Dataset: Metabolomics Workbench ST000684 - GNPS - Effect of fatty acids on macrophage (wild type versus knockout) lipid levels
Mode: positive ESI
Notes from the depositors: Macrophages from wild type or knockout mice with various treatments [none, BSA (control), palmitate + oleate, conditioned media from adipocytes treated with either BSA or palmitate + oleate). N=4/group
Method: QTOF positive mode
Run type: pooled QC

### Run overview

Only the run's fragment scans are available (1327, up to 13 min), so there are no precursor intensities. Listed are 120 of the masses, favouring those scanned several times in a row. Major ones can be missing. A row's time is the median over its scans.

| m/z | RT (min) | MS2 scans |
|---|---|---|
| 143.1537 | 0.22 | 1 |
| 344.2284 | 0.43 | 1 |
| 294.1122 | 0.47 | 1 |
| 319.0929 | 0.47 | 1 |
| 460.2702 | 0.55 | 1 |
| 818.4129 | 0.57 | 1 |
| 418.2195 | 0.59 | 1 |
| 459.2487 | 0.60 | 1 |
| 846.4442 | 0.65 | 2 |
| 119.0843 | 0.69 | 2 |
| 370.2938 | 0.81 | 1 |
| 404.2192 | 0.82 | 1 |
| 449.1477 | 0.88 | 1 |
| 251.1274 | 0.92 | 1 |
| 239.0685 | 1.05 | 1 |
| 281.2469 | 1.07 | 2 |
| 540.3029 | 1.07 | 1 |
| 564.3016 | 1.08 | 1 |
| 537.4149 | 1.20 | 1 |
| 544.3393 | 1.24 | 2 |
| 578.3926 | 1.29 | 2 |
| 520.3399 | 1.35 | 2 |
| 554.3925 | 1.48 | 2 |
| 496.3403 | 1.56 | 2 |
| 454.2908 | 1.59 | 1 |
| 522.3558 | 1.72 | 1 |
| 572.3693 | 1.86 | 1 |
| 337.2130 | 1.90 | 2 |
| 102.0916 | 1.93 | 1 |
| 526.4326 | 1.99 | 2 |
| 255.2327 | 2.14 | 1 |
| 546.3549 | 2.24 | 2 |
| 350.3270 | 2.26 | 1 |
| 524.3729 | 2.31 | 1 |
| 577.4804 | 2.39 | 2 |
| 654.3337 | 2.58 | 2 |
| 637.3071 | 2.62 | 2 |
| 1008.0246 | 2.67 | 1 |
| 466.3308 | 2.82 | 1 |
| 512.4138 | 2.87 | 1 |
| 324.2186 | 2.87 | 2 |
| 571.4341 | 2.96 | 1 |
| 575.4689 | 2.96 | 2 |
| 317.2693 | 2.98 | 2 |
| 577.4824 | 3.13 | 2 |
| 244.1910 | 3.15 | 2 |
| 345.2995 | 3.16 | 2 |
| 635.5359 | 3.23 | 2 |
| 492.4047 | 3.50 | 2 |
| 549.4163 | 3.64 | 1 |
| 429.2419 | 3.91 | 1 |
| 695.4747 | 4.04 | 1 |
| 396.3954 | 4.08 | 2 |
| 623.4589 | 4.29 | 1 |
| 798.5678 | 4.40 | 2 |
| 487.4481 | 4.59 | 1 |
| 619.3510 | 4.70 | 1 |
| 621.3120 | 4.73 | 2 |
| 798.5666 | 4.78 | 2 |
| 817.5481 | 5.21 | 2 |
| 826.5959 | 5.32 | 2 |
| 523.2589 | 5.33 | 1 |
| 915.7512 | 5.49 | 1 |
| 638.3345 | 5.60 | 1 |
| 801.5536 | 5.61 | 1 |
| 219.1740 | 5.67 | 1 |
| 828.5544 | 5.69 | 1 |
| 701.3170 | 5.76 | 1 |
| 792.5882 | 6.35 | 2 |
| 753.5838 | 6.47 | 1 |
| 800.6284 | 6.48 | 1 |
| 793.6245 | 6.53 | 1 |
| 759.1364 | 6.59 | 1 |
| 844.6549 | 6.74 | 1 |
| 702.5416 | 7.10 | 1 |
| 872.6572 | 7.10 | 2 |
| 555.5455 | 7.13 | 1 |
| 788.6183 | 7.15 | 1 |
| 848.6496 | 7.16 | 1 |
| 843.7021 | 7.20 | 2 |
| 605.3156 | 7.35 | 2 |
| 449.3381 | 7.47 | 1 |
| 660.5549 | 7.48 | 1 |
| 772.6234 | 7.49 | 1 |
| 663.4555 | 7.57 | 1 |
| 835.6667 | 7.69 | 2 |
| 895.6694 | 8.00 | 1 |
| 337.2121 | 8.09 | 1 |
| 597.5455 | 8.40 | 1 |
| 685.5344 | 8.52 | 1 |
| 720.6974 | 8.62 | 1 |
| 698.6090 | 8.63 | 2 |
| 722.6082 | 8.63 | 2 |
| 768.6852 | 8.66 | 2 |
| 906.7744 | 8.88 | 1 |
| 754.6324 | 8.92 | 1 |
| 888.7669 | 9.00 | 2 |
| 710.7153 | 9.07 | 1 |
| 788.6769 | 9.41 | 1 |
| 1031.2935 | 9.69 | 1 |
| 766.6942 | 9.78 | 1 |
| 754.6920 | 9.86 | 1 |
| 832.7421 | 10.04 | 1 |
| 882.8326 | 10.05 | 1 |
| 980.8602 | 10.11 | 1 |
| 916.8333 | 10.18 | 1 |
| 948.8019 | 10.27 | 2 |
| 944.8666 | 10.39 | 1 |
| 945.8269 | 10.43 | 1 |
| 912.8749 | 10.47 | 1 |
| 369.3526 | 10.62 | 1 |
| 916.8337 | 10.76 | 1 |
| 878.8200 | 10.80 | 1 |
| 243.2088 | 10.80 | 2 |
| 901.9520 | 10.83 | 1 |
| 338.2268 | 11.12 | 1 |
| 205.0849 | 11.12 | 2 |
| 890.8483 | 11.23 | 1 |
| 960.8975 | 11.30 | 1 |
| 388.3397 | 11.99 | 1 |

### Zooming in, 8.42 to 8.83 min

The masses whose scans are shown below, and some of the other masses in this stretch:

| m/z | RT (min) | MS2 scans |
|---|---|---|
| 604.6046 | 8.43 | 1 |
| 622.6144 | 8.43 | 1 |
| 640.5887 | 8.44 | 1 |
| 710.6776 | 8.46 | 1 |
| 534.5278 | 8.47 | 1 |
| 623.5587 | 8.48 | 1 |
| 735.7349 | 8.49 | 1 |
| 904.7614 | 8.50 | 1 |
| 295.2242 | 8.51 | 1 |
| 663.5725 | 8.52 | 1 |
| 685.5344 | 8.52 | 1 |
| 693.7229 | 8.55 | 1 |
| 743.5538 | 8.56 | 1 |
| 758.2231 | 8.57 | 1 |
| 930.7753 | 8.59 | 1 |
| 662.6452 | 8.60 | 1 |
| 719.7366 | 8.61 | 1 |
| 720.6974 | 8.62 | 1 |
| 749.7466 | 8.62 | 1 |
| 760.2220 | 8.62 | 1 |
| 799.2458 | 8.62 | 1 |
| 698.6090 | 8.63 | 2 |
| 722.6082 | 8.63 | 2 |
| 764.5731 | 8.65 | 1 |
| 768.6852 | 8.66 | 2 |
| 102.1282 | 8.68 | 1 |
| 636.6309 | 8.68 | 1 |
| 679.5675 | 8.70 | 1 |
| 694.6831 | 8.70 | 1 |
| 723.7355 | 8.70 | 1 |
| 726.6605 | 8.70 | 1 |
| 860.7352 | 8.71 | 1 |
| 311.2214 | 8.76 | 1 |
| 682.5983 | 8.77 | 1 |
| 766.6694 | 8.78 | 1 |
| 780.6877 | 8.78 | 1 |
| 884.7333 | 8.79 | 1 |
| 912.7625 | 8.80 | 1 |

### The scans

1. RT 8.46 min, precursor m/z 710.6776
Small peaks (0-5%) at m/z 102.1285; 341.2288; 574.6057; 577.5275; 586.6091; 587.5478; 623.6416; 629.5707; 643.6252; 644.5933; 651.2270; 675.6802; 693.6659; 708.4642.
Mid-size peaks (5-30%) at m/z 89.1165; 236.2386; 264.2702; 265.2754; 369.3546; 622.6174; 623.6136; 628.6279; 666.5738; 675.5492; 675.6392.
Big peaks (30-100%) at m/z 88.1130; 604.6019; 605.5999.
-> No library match. Candidate ion formulas, none certain: C48H88NO2+ 0.26. By mass alone: 88.1130 C5H14N+.

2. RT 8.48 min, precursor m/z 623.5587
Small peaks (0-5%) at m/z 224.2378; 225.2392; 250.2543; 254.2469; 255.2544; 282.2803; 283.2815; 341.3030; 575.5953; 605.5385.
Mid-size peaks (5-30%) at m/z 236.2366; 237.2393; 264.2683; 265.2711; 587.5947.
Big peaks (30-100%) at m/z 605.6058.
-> Ion formula C39H75O5+; adduct and structure open. Some main peaks are unassigned, so the spectrum may be mixed.

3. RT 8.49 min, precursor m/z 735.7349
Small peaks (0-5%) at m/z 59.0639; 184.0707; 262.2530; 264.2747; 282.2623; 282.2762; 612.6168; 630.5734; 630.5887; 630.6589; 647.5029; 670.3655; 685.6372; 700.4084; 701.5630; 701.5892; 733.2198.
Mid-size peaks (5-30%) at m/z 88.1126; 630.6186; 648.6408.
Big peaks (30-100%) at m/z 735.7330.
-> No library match. Candidate ion formulas, none certain: C47H95N2O3+ 0.13. By mass alone: 88.1126 C5H14N+.

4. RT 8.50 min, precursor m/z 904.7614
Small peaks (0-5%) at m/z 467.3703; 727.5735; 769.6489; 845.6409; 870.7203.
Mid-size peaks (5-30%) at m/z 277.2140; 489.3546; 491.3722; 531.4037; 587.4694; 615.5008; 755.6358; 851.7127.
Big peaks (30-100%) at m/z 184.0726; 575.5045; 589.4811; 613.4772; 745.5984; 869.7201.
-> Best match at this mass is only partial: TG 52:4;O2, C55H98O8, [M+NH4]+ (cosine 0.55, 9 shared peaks). No formula scored well. Precursor loses H2O + NH3 to 869.7201.

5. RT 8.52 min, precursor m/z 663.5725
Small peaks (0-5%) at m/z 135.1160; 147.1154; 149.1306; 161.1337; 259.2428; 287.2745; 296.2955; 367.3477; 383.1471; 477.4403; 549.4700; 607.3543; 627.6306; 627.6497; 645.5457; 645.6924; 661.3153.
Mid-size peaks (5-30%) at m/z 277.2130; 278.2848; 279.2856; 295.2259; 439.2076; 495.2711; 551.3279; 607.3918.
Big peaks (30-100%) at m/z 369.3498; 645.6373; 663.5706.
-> Ion formula C45H75O3+; adduct and structure open. A better scan would help confirm this.

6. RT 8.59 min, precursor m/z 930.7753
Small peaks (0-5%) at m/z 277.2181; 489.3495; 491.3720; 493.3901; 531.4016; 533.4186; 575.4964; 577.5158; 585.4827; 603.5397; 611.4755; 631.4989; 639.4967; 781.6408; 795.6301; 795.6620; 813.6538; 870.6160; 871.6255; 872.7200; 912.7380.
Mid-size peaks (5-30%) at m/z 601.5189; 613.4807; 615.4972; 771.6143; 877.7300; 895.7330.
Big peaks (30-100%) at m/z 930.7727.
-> Likely formula C57H100O8 ([M+NH4]+, ion C57H104NO8+). Estimated probability 0.92. Class: Glycerolipids.
Peak assignments:
  m/z 491.3720 C30H51O5+
  m/z 493.3901 C30H53O5+
  m/z 531.4016 C33H55O5+
  m/z 533.4186 C33H57O5+
  m/z 577.5158 C37H69O4+
  m/z 601.5189 C39H69O4+
  m/z 613.4807 C39H65O5+
  m/z 615.4972 C39H67O5+
  m/z 771.6143 C48H83O7+
  m/z 877.7300 C57H97O6+ (loss of 2 H2O + NH3)
  m/z 895.7330 C57H99O7+ (loss of H2O + NH3)
  m/z 930.7727 precursor

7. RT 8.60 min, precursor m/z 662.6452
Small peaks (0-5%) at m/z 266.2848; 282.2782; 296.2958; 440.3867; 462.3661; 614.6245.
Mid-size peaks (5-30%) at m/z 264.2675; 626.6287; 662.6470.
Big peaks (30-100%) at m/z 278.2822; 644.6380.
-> Ion formula C43H84NO3+; adduct and structure open. A better scan would help confirm this.

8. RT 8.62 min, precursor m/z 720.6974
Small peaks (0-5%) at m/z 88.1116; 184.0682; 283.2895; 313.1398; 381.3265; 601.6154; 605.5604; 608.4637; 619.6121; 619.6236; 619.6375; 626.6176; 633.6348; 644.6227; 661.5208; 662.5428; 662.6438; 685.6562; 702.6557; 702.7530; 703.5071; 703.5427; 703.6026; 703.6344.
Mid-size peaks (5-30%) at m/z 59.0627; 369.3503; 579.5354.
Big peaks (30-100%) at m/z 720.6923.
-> Tentative composition C48H91NNaO+. Estimated probability 0.53.
Peak assignments:
  m/z 88.1116 C5H14N+
  m/z 579.5354 C38H70NNaO+•
  m/z 605.5604 C41H74NaO+
  m/z 626.6176 C41H81NNaO+ (loss of C7H10)
  m/z 633.6348 C46H81+
  m/z 720.6923 precursor

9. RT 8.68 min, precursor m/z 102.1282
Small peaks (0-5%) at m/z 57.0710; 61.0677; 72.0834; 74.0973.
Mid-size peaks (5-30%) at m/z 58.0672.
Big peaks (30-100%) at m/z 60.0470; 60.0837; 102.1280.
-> Tentative composition C6H16N+.

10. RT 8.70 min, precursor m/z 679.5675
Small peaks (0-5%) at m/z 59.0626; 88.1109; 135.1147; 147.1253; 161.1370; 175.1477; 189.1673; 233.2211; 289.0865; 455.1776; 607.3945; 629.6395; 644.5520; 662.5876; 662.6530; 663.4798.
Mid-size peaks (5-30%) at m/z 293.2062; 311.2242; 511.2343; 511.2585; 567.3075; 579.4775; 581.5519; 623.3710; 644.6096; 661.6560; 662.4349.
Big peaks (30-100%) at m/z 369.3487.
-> Tentative composition C45H75O4+. Estimated probability 0.79. Class: Steroids and steroid derivatives.
Peak assignments:
  m/z 369.3487 C27H45+
  m/z 579.4775 C39H63O3+

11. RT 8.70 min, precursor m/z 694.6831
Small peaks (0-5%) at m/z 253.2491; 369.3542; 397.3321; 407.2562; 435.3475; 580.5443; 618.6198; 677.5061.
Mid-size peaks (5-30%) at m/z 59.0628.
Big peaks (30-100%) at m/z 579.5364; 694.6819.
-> Likely inorganic or metal-containing ion. Estimated probability 0.80.

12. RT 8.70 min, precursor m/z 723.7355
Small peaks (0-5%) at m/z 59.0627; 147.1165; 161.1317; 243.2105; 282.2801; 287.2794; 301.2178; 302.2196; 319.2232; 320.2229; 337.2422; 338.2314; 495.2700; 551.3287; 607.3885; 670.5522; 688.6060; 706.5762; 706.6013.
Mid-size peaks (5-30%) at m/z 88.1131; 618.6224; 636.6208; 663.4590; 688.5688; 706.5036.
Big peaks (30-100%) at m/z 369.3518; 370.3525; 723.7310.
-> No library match. Candidate ion formulas, none certain: C46H95N2O3+ 0.24.

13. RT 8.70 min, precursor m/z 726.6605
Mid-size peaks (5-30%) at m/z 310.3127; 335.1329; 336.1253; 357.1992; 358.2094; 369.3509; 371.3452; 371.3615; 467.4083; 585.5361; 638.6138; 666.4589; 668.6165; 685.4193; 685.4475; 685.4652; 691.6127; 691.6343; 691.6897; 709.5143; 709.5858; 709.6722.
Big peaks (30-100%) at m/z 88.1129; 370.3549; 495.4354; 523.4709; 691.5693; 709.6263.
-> Tentative composition C44H88NO6+. A better scan would help confirm this.

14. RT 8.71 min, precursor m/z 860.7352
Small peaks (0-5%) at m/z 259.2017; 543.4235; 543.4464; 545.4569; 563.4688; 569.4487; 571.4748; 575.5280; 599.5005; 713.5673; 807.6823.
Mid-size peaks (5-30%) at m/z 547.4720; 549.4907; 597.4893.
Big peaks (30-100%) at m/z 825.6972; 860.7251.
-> Likely formula C53H94O7 ([M+NH4]+, ion C53H98NO7+). Estimated probability 0.95. Class: Glycerolipids.
Peak assignments:
  m/z 547.4720 C35H63O4+
  m/z 571.4748 C37H63O4+
  m/z 825.6972 C53H93O6+ (loss of H2O + NH3)
  m/z 860.7251 precursor

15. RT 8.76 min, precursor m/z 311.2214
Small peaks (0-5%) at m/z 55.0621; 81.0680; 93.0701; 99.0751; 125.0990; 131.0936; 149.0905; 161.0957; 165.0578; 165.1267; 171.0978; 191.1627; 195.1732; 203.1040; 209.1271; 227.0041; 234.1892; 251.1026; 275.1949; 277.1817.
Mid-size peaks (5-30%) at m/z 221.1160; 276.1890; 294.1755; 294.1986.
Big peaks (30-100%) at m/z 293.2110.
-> Tentatively the lipid FA 18:3;O2 (C18H30O4, [M+H]+). Estimated probability 0.52.
Peak assignments:
  m/z 293.2110 C18H29O3+ (loss of H2O)

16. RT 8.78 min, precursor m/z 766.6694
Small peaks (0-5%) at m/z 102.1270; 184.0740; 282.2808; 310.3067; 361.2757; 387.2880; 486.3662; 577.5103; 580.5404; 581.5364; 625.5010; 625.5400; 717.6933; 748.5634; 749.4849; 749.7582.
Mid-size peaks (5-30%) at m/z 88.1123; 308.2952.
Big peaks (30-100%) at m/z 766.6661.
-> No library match. No formula scored well. By mass alone: 102.1270 C6H16N+, 88.1123 C5H14N+.

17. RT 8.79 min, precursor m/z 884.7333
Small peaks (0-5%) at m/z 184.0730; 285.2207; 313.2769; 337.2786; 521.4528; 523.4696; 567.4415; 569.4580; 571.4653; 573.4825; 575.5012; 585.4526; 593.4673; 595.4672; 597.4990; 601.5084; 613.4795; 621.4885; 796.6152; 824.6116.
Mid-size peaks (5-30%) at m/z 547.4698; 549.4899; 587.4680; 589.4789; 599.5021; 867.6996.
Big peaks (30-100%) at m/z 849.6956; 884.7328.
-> Tentative composition C55H98NO7+.
Peak assignments:
  m/z 547.4698 C35H63O4+
  m/z 569.4580 C37H61O4+
  m/z 575.5012 C37H67O4+
  m/z 587.4680 C37H63O5+
  m/z 589.4789 C37H65O5+
  m/z 599.5021 C39H67O4+
  m/z 613.4795 C39H65O5+
  m/z 849.6956 C55H93O6+ (loss of H2O + NH3)
  m/z 884.7328 precursor

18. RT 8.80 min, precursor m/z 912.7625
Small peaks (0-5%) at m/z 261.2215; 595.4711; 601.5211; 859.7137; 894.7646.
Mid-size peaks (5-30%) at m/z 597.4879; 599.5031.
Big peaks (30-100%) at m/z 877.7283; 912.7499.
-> Tentative composition C57H102NO7+.
Peak assignments:
  m/z 597.4879 C39H65O4+
  m/z 599.5031 C39H67O4+
  m/z 877.7283 C57H97O6+ (loss of H2O + NH3)

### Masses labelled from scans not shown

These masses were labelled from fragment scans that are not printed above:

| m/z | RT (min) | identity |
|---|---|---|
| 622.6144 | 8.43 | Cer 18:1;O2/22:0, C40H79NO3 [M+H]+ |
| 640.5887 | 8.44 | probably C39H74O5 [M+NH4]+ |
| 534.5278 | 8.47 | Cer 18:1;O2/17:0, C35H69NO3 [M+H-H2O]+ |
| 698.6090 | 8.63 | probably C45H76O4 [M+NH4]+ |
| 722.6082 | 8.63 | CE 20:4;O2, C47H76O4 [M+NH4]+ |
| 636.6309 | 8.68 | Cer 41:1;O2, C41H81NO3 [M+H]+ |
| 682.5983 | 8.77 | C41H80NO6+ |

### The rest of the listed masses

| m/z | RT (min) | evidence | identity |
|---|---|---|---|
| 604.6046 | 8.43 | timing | probably [M+H-H2O]+ of the molecule that gives 622.6144 (Cer 18:1;O2/22:0) |
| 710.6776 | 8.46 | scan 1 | no label |
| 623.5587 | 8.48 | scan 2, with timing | probably [M+H]+ of the molecule that gives 640.5887 (C39H74O5) |
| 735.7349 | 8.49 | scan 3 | no label |
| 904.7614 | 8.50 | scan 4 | no label |
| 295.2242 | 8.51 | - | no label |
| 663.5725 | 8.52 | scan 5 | probably C45H75O3+ |
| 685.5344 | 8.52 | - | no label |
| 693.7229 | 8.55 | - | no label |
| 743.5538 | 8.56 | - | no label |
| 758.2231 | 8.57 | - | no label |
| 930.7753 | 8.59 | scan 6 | probably C57H100O8 [M+NH4]+ |
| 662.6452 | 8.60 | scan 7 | probably C43H84NO3+ |
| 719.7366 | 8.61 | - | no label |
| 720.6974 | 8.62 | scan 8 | tentatively C48H91NNaO+ |
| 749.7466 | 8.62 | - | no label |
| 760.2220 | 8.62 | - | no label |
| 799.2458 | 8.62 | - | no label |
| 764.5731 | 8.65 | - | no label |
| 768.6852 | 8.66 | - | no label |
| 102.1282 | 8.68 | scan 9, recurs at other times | tentatively C6H16N+ (perhaps background, or a peak's tail) |
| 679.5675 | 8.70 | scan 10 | tentatively C45H75O4+ |
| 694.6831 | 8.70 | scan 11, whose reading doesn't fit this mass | no label |
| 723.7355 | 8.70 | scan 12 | no label |
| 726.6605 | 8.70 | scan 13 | tentatively C44H88NO6+ |
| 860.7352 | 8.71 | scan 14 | probably C53H94O7 [M+NH4]+ |
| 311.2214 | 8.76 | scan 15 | tentatively FA 18:3;O2, C18H30O4 [M+H]+ |
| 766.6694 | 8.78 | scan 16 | no label |
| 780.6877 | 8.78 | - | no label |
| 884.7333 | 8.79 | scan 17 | tentatively C55H98NO7+ |
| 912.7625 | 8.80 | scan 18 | tentatively C57H102NO7+ |

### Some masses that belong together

- At 8.43 min, 2 masses probably come from one molecule, Cer 18:1;O2/22:0 (C40H79NO3): 622.6144 [M+H]+ and 604.6046 [M+H-H2O]+.
- At 8.44 min, 2 masses probably come from one molecule, C39H74O5: 640.5887 [M+NH4]+ and 623.5587 [M+H]+.